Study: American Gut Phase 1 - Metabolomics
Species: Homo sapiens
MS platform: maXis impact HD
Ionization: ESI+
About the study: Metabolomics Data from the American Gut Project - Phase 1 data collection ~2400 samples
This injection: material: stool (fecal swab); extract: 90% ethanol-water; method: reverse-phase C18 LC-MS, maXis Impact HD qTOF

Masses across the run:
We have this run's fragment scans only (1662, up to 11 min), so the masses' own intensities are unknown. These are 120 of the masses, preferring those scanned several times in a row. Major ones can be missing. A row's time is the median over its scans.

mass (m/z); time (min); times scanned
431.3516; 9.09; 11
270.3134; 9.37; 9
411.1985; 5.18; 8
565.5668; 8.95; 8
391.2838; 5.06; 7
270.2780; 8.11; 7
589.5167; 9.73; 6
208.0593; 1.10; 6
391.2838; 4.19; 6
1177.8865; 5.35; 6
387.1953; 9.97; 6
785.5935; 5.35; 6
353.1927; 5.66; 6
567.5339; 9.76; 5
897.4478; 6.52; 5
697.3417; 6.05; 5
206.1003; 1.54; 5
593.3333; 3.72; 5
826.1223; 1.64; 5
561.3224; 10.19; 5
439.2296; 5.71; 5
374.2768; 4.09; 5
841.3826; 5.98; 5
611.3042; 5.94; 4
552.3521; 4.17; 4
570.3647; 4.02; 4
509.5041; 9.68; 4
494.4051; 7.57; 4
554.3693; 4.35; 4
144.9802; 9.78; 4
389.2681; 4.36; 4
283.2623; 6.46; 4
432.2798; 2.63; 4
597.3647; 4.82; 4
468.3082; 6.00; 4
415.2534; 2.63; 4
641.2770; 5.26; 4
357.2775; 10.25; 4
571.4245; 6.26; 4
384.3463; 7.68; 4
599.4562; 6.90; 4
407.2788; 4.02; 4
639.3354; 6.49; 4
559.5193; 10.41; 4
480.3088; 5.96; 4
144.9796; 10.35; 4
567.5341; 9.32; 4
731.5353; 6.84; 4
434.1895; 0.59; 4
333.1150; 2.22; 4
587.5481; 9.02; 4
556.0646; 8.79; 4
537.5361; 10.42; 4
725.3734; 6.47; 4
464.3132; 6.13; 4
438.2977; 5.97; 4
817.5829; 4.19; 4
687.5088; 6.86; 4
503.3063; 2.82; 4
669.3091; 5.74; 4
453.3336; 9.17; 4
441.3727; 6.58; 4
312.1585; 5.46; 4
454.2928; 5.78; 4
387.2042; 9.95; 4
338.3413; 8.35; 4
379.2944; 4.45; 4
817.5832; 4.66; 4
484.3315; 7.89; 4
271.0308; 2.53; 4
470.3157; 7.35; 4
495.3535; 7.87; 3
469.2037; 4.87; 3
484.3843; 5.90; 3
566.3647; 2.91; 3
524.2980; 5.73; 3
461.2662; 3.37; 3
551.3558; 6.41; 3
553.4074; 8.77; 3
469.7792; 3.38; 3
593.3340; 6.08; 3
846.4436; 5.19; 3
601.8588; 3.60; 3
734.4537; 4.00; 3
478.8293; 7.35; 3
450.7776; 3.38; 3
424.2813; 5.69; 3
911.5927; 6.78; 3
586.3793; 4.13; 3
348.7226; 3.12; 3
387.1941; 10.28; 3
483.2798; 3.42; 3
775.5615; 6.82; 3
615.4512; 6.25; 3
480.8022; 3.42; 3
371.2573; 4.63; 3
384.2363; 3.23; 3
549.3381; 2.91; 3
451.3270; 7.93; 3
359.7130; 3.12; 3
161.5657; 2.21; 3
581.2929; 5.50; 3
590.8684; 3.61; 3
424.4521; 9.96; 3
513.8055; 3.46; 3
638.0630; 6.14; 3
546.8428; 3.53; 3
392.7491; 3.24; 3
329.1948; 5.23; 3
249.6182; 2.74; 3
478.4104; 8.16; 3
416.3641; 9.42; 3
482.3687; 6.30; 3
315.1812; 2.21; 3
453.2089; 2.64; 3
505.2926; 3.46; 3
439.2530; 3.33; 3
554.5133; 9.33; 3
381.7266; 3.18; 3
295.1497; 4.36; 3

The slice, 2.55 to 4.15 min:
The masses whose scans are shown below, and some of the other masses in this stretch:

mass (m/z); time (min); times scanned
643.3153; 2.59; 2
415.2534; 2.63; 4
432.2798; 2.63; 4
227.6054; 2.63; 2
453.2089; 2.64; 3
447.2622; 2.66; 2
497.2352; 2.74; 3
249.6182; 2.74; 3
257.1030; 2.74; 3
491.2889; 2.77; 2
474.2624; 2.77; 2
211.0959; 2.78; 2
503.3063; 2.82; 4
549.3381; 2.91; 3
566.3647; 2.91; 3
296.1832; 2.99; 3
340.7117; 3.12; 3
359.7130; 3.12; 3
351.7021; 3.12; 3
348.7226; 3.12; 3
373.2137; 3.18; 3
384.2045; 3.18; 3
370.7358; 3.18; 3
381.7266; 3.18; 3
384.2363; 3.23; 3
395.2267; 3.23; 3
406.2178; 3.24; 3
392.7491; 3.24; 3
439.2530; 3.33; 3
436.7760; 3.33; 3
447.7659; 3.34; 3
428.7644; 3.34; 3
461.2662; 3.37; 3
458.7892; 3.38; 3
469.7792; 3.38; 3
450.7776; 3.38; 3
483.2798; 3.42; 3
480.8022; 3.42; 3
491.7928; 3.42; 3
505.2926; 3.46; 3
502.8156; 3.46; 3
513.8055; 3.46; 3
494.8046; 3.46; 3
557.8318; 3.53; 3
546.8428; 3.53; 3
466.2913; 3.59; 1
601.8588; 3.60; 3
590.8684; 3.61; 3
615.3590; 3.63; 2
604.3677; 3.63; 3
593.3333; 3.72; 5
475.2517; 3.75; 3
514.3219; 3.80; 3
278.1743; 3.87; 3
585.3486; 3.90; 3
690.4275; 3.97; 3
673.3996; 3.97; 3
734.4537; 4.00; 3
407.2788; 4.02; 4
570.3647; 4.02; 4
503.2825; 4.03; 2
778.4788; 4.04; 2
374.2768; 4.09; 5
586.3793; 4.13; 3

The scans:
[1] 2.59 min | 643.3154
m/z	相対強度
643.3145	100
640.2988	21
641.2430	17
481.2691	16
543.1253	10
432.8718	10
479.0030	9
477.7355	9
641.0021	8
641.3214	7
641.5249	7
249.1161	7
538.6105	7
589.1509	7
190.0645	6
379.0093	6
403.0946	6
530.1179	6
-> Best ion formula, uncertain: C26H52NaO16+. This scan alone may not settle the call.

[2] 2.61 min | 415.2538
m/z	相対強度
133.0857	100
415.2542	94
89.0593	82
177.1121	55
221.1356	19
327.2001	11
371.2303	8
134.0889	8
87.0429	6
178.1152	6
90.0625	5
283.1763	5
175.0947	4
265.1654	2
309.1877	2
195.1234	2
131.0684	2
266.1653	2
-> Nonaethylene glycol, C18H38O10, [M+H]+, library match (level 2). SMILES C(COCCOCCO)OCCOCCOCCOCCOCCOCCO No standard was run, so an isomer is possible. Compound class: Organooxygen compounds.
Peak formulas, by exact mass:
- 415.2542 C18H39O10+ precursor
- 327.2001 C14H31O8+ (piece *OCCOCCOCCOCCOCCOCCOCCO)
- 283.1763 C12H27O7+ (piece *OCCOCCOCCOCCOCCOCCO)
- 265.1654 C12H25O6+ (piece *CCOCCOCCOCCOCCOCCO)
- 195.1234 C8H19O5+ (piece *OCCOCCOCCOCCO)
- 177.1121 C8H17O4+ (piece *CCOCCOCCOCCO)
- 133.0857 C6H13O3+ (piece *CCOCCOCCO)
- 89.0593 C4H9O2+ (piece *CCOCCO)
- 87.0429 C4H7O2+

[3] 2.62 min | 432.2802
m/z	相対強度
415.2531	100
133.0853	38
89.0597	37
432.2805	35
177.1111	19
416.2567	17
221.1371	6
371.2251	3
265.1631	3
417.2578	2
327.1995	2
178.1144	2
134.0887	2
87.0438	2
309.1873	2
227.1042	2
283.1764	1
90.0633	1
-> Comes out with scan 2, and the two masses fit one molecule, C18H38O10, as [M+H]+ there and [M+NH4]+ here. Likely Nonaethylene glycol, OCCOCCOCCOCCOCCOCCOCCOCCOCCO (C18H38O10, [M+NH4]+). Confidence 0.87. Class: Organooxygen compounds.
Ranked candidates for C18H38O10 [M+NH4]+:
- Nonaethylene glycol, OCCOCCOCCOCCOCCOCCOCCOCCOCCO (0.87)
- not listed (0.13)
Peak formulas, by exact mass:
- 432.2805 C18H42NO10+ precursor
- 415.2531 C18H39O10+ (NH3 lost)
- 221.1371 C10H21O5+ (piece *CCOCCOCCOCCOCCO)
- 177.1111 C8H17O4+ (piece *CCOCCOCCOCCO)
- 133.0853 C6H13O3+ (piece *CCOCCOCCO)
- 89.0597 C4H9O2+ (piece *CCOCCO)

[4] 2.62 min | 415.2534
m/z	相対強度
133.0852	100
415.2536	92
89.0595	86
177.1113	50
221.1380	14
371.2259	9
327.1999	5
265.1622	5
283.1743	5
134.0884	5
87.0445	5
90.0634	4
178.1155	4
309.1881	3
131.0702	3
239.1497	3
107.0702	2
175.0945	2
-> Level 2: Nonaethylene glycol | C18H38O10 | [M+H]+ | OCCOCCOCCOCCOCCOCCOCCOCCOCCO. Compound class: Organic oxygen compounds > Organooxygen compounds.
Peak formulas, by exact mass:
- 415.2536 C18H39O10+ precursor
- 371.2259 C16H35O9+ (C2H4O lost)
- 327.1999 C14H31O8+ (piece *OCCOCCOCCOCCOCCOCCOCCO)
- 309.1881 C14H29O7+ (piece *CCOCCOCCOCCOCCOCCOCCO)
- 283.1743 C12H27O7+ (piece *OCCOCCOCCOCCOCCOCCO)
- 265.1622 C12H25O6+ (piece *CCOCCOCCOCCOCCOCCO)
- 239.1497 C10H23O6+ (piece *OCCOCCOCCOCCOCCO)
- 221.1380 C10H21O5+ (piece *CCOCCOCCOCCOCCO)
- 177.1113 C8H17O4+ (piece *CCOCCOCCOCCO)
- 133.0852 C6H13O3+ (piece *CCOCCOCCO)
- 131.0702 C6H11O3+
- 107.0702 C4H11O3+ (piece *OCCOCCO)
- 89.0595 C4H9O2+ (piece *CCOCCO)
- 87.0445 C4H7O2+

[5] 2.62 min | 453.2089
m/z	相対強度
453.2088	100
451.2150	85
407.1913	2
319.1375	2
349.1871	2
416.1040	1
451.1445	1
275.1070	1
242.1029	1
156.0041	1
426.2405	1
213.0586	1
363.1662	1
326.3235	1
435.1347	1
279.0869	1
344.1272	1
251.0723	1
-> Elutes with scan 2, and the two masses fit one molecule, C18H38O10, as [M+H]+ there and [M+K]+ here. So this ion is probably C18H38KO10+.

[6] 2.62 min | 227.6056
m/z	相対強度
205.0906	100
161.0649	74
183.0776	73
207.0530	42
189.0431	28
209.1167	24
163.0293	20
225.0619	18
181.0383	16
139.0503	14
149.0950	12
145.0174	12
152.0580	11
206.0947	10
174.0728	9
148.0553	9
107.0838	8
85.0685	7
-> No confident formula. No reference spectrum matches.

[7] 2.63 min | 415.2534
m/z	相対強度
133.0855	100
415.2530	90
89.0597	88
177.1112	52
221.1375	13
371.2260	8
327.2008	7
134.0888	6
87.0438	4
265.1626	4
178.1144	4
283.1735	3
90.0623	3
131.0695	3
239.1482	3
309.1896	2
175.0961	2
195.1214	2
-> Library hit: Nonaethylene glycol; C18H38O10; [M+H]+; OCCOCCOCCOCCOCCOCCOCCOCCOCCO. Class: Organooxygen compounds.
Peak formulas, by exact mass:
- 415.2530 C18H39O10+ precursor
- 371.2260 C16H35O9+ (C2H4O lost)
- 327.2008 C14H31O8+ (piece *OCCOCCOCCOCCOCCOCCOCCO)
- 309.1896 C14H29O7+ (piece *CCOCCOCCOCCOCCOCCOCCO)
- 283.1735 C12H27O7+ (piece *OCCOCCOCCOCCOCCOCCO)
- 265.1626 C12H25O6+ (piece *CCOCCOCCOCCOCCOCCO)
- 239.1482 C10H23O6+ (piece *OCCOCCOCCOCCOCCO)
- 221.1375 C10H21O5+ (piece *CCOCCOCCOCCOCCO)
- 195.1214 C8H19O5+ (piece *OCCOCCOCCOCCO)
- 177.1112 C8H17O4+ (piece *CCOCCOCCOCCO)
- 175.0961 C8H15O4+
- 133.0855 C6H13O3+ (piece *CCOCCOCCO)
- 131.0695 C6H11O3+
- 89.0597 C4H9O2+ (piece *CCOCCO)
- 87.0438 C4H7O2+

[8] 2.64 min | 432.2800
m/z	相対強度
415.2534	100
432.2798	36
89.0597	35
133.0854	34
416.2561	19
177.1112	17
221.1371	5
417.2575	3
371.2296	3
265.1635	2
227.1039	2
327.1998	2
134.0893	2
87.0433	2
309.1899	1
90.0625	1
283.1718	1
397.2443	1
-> Elutes with scan 2, and the two masses fit one molecule, C18H38O10, as [M+H]+ there and [M+NH4]+ here. Likely Nonaethylene glycol, OCCOCCOCCOCCOCCOCCOCCOCCOCCO (C18H38O10, [M+NH4]+). Confidence 0.87. Class: Organooxygen compounds.
Ranked candidates for C18H38O10 [M+NH4]+:
- Nonaethylene glycol, OCCOCCOCCOCCOCCOCCOCCOCCOCCO (0.87)
- not listed (0.13)
Peak formulas, by exact mass:
- 432.2798 C18H42NO10+ precursor
- 415.2534 C18H39O10+ (NH3 lost)
- 221.1371 C10H21O5+ (piece *CCOCCOCCOCCOCCO)
- 177.1112 C8H17O4+ (piece *CCOCCOCCOCCO)
- 133.0854 C6H13O3+ (piece *CCOCCOCCO)
- 89.0597 C4H9O2+ (piece *CCOCCO)

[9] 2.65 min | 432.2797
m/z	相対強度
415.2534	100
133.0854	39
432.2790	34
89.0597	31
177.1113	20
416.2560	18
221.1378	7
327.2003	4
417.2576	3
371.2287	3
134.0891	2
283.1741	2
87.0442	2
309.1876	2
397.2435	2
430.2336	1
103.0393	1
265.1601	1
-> Appears at about the same time as scan 2, and the two masses fit one molecule, C18H38O10, as [M+H]+ there and [M+NH4]+ here. Likely Nonaethylene glycol, OCCOCCOCCOCCOCCOCCOCCOCCOCCO (C18H38O10, [M+NH4]+). Confidence 0.87. Class: Organooxygen compounds.
Ranked candidates for C18H38O10 [M+NH4]+:
- Nonaethylene glycol, OCCOCCOCCOCCOCCOCCOCCOCCOCCO (0.87)
- not listed (0.13)
Peak formulas, by exact mass:
- 432.2790 C18H42NO10+ precursor
- 415.2534 C18H39O10+ (NH3 lost)
- 221.1378 C10H21O5+ (piece *CCOCCOCCOCCOCCO)
- 177.1113 C8H17O4+ (piece *CCOCCOCCOCCO)
- 133.0854 C6H13O3+ (piece *CCOCCOCCO)
- 89.0597 C4H9O2+ (piece *CCOCCO)

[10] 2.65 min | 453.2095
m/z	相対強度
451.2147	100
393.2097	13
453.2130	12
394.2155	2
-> Appears at about the same time as scan 2, and the two masses fit one molecule, C18H38O10, as [M+H]+ there and [M+K]+ here. So this ion is probably C18H38KO10+.

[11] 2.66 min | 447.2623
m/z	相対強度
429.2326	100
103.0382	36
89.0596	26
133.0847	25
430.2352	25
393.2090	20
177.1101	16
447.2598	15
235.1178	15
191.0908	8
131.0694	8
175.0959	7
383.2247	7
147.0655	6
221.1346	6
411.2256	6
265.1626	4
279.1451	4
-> Small ions: 103.0382 C4H7O3+, 89.0596 C4H9O2+. No confident formula. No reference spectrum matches.

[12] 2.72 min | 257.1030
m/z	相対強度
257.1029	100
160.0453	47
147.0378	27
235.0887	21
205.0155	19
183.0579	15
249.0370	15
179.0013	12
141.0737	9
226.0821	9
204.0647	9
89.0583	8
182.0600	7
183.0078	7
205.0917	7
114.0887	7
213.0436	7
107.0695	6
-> Small ions: 107.0695 C4H11O3+, 89.0583 C4H9O2+. No confident formula. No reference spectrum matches.

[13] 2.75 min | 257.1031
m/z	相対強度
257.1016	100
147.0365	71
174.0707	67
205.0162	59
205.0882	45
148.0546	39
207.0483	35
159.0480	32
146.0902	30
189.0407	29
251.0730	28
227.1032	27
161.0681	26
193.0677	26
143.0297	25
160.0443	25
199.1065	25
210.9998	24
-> Losses from the precursor: C5H8 to 189.0407. No confident formula. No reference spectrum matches.

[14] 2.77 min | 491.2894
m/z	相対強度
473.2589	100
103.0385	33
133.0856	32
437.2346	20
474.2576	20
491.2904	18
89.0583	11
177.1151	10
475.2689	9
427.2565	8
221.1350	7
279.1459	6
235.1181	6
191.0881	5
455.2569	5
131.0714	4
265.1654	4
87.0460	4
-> Best ion formula, uncertain: C28H44O5P+. This spectrum alone may not be enough to confirm it.

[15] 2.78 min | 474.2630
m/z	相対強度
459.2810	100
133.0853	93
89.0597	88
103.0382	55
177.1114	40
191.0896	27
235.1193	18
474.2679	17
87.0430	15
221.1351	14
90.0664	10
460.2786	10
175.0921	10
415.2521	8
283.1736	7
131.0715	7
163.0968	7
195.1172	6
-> Small ions: 103.0382 C4H7O3+, 89.0597 C4H9O2+, 87.0430 C4H7O2+. No confident formula. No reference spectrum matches.

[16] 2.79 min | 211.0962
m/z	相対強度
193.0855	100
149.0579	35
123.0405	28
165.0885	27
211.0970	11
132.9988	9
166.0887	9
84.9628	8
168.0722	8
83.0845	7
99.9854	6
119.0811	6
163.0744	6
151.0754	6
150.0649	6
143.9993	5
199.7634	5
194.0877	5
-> Best ion formula, uncertain: C11H15O4+. Another ion of the same compound would help confirm this. Confidence 0.89.
Peak formulas, by exact mass:
- 211.0970 C11H15O4+ precursor
- 193.0855 C11H13O3+ (H2O lost)
- 163.0744 C10H11O2+ (CH4O2 lost)
- 151.0754 C9H11O2+ (C2H4O2 lost)
- 83.0845 C6H11+

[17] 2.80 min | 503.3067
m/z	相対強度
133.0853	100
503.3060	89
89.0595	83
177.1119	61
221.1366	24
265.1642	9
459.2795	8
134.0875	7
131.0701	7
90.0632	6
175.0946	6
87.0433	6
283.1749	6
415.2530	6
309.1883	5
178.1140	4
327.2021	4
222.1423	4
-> Neutral formula C22H46O12 ([M+H]+); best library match undecaethylene glycol, SMILES OCCOCCOCCOCCOCCOCCOCCOCCOCCOCCOCCO. Stereochemistry is not determined. Compound class: Organooxygen compounds.
Peak formulas, by exact mass:
- 503.3060 C22H47O12+ precursor
- 327.2021 C14H31O8+ (piece *OCCOCCOCCOCCOCCOCCOCCO)
- 283.1749 C12H27O7+ (piece *OCCOCCOCCOCCOCCOCCO)
- 265.1642 C12H25O6+ (piece *CCOCCOCCOCCOCCOCCO)
- 221.1366 C10H21O5+ (piece *CCOCCOCCOCCOCCO)
- 177.1119 C8H17O4+ (piece *CCOCCOCCOCCO)
- 133.0853 C6H13O3+ (piece *CCOCCOCCO)
- 131.0701 C6H11O3+
- 89.0595 C4H9O2+ (piece *CCOCCO)
- 87.0433 C4H7O2+

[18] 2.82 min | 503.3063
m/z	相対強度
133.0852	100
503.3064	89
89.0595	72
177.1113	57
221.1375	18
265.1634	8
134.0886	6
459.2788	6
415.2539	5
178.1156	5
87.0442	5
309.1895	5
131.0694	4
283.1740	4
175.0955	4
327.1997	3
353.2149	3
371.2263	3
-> Level 2: undecaethylene glycol | C22H46O12 | [M+H]+ | OCCOCCOCCOCCOCCOCCOCCOCCOCCOCCOCCO A positional isomer or stereoisomer could give the same spectrum. Belongs to Organic oxygen compounds > Organooxygen compounds.
Peak formulas, by exact mass:
- 503.3064 C22H47O12+ precursor
- 327.1997 C14H31O8+ (piece *OCCOCCOCCOCCOCCOCCOCCO)
- 283.1740 C12H27O7+ (piece *OCCOCCOCCOCCOCCOCCO)
- 265.1634 C12H25O6+ (piece *CCOCCOCCOCCOCCOCCO)
- 221.1375 C10H21O5+ (piece *CCOCCOCCOCCOCCO)
- 177.1113 C8H17O4+ (piece *CCOCCOCCOCCO)
- 175.0955 C8H15O4+
- 133.0852 C6H13O3+ (piece *CCOCCOCCO)
- 131.0694 C6H11O3+
- 89.0595 C4H9O2+ (piece *CCOCCO)
- 87.0442 C4H7O2+

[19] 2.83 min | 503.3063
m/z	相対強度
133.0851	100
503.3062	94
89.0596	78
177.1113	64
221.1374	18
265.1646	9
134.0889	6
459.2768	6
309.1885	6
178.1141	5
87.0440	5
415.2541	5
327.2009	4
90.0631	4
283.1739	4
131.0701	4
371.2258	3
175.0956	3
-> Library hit: undecaethylene glycol; C22H46O12; [M+H]+; O(CCOCCO)CCOCCOCCOCCOCCOCCOCCOCCOCCO. Compound class: Organooxygen compounds.
Peak formulas, by exact mass:
- 503.3062 C22H47O12+ precursor
- 327.2009 C14H31O8+ (piece *OCCOCCOCCOCCOCCOCCOCCO)
- 283.1739 C12H27O7+ (piece *OCCOCCOCCOCCOCCOCCO)
- 265.1646 C12H25O6+ (piece *CCOCCOCCOCCOCCOCCO)
- 221.1374 C10H21O5+ (piece *CCOCCOCCOCCOCCO)
- 177.1113 C8H17O4+ (piece *CCOCCOCCOCCO)
- 175.0956 C8H15O4+
- 133.0851 C6H13O3+ (piece *CCOCCOCCO)
- 131.0701 C6H11O3+
- 89.0596 C4H9O2+ (piece *CCOCCO)
- 87.0440 C4H7O2+

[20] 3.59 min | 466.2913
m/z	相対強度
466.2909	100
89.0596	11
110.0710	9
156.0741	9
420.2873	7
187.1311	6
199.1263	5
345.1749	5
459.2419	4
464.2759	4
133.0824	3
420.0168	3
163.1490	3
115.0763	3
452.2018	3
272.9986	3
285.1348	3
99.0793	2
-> Losses from the precursor: CH2O2 to 420.2873. Small ions: 163.1490 C12H19+, 115.0763 C6H11O2+, 89.0596 C4H9O2+. No confident formula. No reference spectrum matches.

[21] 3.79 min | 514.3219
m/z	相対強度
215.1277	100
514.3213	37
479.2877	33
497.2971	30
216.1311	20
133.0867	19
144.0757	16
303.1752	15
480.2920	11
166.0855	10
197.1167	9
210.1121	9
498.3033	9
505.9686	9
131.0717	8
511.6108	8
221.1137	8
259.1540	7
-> Ion C23H48NO11+, likely [M+NH4]+ of C23H44O11; structure open. Confidence 0.91.
Ranked candidates for C23H44O11 [M+NH4]+:
- O=C(O)CCCCCCCC(=O)OCCOCCOCCOCCOCCOCCOCCO (in silico) (0.20)
- not listed (0.80)
Peak formulas, by exact mass:
- 514.3213 C23H48NO11+ precursor
- 497.2971 C23H45O11+ (NH3 lost)
- 479.2877 C23H43O10+ (H2O + NH3 lost)
- 259.1540 C13H23O5+
- 215.1277 C11H19O4+
- 210.1121 C11H16NO3+
- 197.1167 C11H17O3+
- 166.0855 C9H12NO2+
- 133.0867 C6H13O3+

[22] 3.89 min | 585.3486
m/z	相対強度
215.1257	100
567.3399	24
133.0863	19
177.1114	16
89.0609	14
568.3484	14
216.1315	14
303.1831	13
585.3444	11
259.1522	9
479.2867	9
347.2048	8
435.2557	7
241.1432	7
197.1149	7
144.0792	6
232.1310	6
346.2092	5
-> Ion C27H53O13+, likely [M+H]+ of C27H52O13; structure open. Confidence 0.91.
Ranked candidates for C27H52O13 [M+H]+:
- O=C(O)CCCCCCCC(=O)OCCOCCOCCOCCOCCOCCOCCOCCOCCO (in silico) (0.17)
- O=C(CCCCCCCC(=O)OCCOCCOCCOCCOCCO)OCCOCCOCCOCCO (in silico) (0.04)
- not listed (0.79)
Peak formulas, by exact mass:
- 585.3444 C27H53O13+ precursor
- 567.3399 C27H51O12+ (H2O lost)
- 479.2867 C23H43O10+
- 435.2557 C21H39O9+
- 347.2048 C17H31O7+
- 259.1522 C13H23O5+
- 241.1432 C13H21O4+
- 215.1257 C11H19O4+
- 177.1114 C8H17O4+
- 133.0863 C6H13O3+

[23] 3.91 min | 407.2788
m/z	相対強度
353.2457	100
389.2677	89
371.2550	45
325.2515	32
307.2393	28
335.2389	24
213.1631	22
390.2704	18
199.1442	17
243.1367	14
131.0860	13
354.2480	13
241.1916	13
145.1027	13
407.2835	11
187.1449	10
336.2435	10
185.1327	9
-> Formula C24H38O5, ion [M+H]+. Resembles 3-alpha-7-beta-12-keto (CC(CCC(=O)O)C1CCC2C3C(O)CC4CC(O)CCC4(C)C3CC(=O)C12C) but not peak for peak; possibly an isomer. Belongs to Lipids and lipid-like molecules / Steroids and steroid derivatives.
Peak formulas, by exact mass:
- 389.2677 C24H37O4+ (H2O lost)
- 371.2550 C24H35O3+ (2 H2O lost)
- 353.2457 C24H33O2+ (3 H2O lost)
- 335.2389 C24H31O+
- 325.2515 C23H33O+
- 307.2393 C23H31+
- 213.1631 C16H21+
- 185.1327 C14H17+
- 131.0860 C10H11+

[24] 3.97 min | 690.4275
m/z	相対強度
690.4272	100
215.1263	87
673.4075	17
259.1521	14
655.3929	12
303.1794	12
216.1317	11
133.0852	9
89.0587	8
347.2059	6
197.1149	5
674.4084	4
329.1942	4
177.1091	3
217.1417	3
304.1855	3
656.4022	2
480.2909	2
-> Ion C31H64NO15+, likely [M+NH4]+ of C31H60O15; structure open. Confidence 0.92.
Ranked candidates for C31H60O15 [M+NH4]+:
- O=C(O)CCCCCCCC(=O)OCCOCCOCCOCCOCCOCCOCCOCCOCCOCCOCCO (in silico) (0.19)
- not listed (0.81)
Peak formulas, by exact mass:
- 690.4272 C31H64NO15+ precursor
- 655.3929 C31H59O14+ (H2O + NH3 lost)
- 347.2059 C17H31O7+
- 329.1942 C17H29O6+
- 303.1794 C15H27O6+
- 259.1521 C13H23O5+
- 215.1263 C11H19O4+
- 133.0852 C6H13O3+
- 89.0587 C4H9O2+

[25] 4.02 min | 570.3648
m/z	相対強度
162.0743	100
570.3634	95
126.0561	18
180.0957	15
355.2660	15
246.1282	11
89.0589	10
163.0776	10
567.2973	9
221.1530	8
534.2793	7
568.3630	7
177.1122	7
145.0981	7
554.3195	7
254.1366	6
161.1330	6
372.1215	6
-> Small ions: 161.1330 C12H17+, 89.0589 C4H9O2+. No confident formula. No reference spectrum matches.

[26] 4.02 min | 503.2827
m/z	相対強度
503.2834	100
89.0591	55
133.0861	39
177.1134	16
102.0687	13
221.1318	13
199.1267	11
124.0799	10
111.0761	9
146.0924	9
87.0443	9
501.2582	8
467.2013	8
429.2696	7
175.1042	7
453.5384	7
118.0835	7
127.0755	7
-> Best ion formula, uncertain: C23H44NaO10+. Another ion of the same compound would help confirm this. Confidence 0.71.
Peak formulas, by exact mass:
- 503.2834 C23H44NaO10+ precursor
- 429.2696 C19H41O10+ (C4H3Na lost)
- 221.1318 C17H17+
- 133.0861 C6H13O3+
- 127.0755 C7H11O2+
- 89.0591 C4H9O2+
- 87.0443 C4H7O2+

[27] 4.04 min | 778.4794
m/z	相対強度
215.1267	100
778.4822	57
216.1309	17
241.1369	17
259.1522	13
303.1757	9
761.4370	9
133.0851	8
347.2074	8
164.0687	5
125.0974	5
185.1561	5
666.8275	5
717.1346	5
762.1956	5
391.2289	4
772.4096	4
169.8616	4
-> Ion C35H72NO17+, likely [M+NH4]+ of C35H68O17; structure open. This scan alone may not settle the call. Confidence 0.91.
Ranked candidates for C35H68O17 [M+NH4]+:
- O=C(O)CCCCCCCC(=O)OCCOCCOCCOCCOCCOCCOCCOCCOCCOCCOCCOCCOCCO (in silico) (0.18)
- not listed (0.82)
Peak formulas, by exact mass:
- 778.4822 C35H72NO17+ precursor
- 347.2074 C17H31O7+
- 303.1757 C22H23O+
- 259.1522 C13H23O5+
- 215.1267 C11H19O4+
- 133.0851 C6H13O3+

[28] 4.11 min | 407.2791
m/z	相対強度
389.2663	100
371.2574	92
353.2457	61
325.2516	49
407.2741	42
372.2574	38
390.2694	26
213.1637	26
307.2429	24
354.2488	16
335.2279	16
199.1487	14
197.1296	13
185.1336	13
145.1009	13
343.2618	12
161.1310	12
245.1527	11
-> Tentative: 3-alpha-7-beta-12-keto (C24H38O5, [M+H]+), CC(CCC(=O)O)C1CCC2C3C(O)CC4CC(O)CCC4(C)C3CC(=O)C12C, or a close isomer. Belongs to Steroids and steroid derivatives.
Peak formulas, by exact mass:
- 407.2741 C24H39O5+ precursor
- 389.2663 C24H37O4+ (H2O lost)
- 371.2574 C24H35O3+ (2 H2O lost)
- 353.2457 C24H33O2+ (3 H2O lost)
- 343.2618 C23H35O2+ (CH2O2 + H2O lost)
- 325.2516 C23H33O+
- 307.2429 C23H31+
- 245.1527 C16H21O2+
- 213.1637 C16H21+
- 199.1487 C15H19+
- 161.1310 C12H17+
- 145.1009 C11H13+

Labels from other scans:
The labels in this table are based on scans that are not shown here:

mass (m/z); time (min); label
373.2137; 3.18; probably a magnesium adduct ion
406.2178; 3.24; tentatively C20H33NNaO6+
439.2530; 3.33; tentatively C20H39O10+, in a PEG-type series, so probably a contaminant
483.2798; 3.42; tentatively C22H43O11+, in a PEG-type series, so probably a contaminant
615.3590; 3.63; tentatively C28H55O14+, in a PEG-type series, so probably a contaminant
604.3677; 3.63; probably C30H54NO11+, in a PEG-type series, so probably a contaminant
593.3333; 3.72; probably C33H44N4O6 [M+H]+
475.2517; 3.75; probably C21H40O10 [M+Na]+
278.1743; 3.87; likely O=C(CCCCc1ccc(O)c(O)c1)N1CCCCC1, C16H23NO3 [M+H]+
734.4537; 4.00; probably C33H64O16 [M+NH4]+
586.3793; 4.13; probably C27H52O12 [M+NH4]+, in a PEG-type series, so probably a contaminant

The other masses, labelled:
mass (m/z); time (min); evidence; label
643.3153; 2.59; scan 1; tentatively C26H52NaO16+
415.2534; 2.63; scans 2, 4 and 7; putatively Nonaethylene glycol, C18H38O10 [M+H]+, usually a lab contaminant
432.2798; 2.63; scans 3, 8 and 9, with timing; probably [M+NH4]+ of the molecule that gives 415.2534 (putatively Nonaethylene glycol), usually a lab contaminant
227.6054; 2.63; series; probably a PEG-type polymer or detergent, in a series 44.026 Da apart in neutral mass
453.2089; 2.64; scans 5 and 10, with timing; probably [M+K]+ of the molecule that gives 415.2534 (putatively Nonaethylene glycol), usually a lab contaminant
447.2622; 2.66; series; probably a PEG-type polymer or detergent, in a series 44.026 Da apart in neutral mass
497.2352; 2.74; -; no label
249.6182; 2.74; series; probably a PEG-type polymer or detergent, in a series 44.026 Da apart in neutral mass
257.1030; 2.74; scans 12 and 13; no label
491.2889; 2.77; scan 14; tentatively C28H44O5P+, in a PEG-type series, so probably a contaminant
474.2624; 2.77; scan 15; no label
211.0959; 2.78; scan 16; tentatively C11H15O4+
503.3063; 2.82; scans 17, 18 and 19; putatively undecaethylene glycol, C22H46O12 [M+H]+, usually a lab contaminant
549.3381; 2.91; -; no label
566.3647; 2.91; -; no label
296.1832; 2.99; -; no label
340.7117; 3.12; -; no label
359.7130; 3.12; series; probably a PEG-type polymer or detergent, in a series 44.026 Da apart in neutral mass
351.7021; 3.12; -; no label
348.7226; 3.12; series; probably a PEG-type polymer or detergent, in a series 44.026 Da apart in neutral mass
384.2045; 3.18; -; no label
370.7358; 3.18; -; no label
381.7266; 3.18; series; probably a PEG-type polymer or detergent, in a series 44.026 Da apart in neutral mass
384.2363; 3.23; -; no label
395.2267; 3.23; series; probably a PEG-type polymer or detergent, in a series 44.026 Da apart in neutral mass
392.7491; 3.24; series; probably a PEG-type polymer or detergent, in a series 44.026 Da apart in neutral mass
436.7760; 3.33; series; probably a PEG-type polymer or detergent, in a series 44.026 Da apart in neutral mass
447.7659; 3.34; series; probably a PEG-type polymer or detergent, in a series 44.026 Da apart in neutral mass
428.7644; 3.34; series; probably a PEG-type polymer or detergent, in a series 44.026 Da apart in neutral mass
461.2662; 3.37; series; probably a PEG-type polymer or detergent, in a series 44.026 Da apart in neutral mass
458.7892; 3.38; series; probably a PEG-type polymer or detergent, in a series 44.026 Da apart in neutral mass
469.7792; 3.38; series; probably a PEG-type polymer or detergent, in a series 44.026 Da apart in neutral mass
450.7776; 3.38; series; probably a PEG-type polymer or detergent, in a series 44.026 Da apart in neutral mass
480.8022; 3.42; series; probably a PEG-type polymer or detergent, in a series 44.026 Da apart in neutral mass
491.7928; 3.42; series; probably a PEG-type polymer or detergent, in a series 44.026 Da apart in neutral mass
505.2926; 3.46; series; probably a PEG-type polymer or detergent, in a series 44.026 Da apart in neutral mass
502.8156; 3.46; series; probably a PEG-type polymer or detergent, in a series 44.026 Da apart in neutral mass
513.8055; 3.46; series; probably a PEG-type polymer or detergent, in a series 44.026 Da apart in neutral mass
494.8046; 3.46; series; probably a PEG-type polymer or detergent, in a series 44.026 Da apart in neutral mass
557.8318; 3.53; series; probably a PEG-type polymer or detergent, in a series 44.026 Da apart in neutral mass
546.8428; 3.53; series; probably a PEG-type polymer or detergent, in a series 44.026 Da apart in neutral mass
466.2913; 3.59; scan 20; no label
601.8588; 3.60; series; probably a PEG-type polymer or detergent, in a series 44.026 Da apart in neutral mass
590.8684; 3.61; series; probably a PEG-type polymer or detergent, in a series 44.026 Da apart in neutral mass
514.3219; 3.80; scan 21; probably C23H44O11 [M+NH4]+
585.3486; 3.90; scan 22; probably C27H52O13 [M+H]+, in a PEG-type series, so probably a contaminant
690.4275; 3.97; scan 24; probably C31H60O15 [M+NH4]+
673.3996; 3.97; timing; probably [M+H]+ of the molecule that gives 690.4275 (C31H60O15)
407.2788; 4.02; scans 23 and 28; tentatively 3-alpha-7-beta-12-keto or an isomer, C24H38O5 [M+H]+
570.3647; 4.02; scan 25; no label
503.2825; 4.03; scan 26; tentatively C23H44NaO10+
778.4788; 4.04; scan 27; probably C35H68O17 [M+NH4]+
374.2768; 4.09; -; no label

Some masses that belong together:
- At 2.63 min, 3 masses probably come from one molecule, putatively Nonaethylene glycol (C18H38O10), usually a lab contaminant: 415.2534 [M+H]+, 432.2798 [M+NH4]+ and 453.2089 [M+K]+.
- At 3.97 min, 2 masses probably come from one molecule, C31H60O15: 690.4275 [M+NH4]+ and 673.3996 [M+H]+.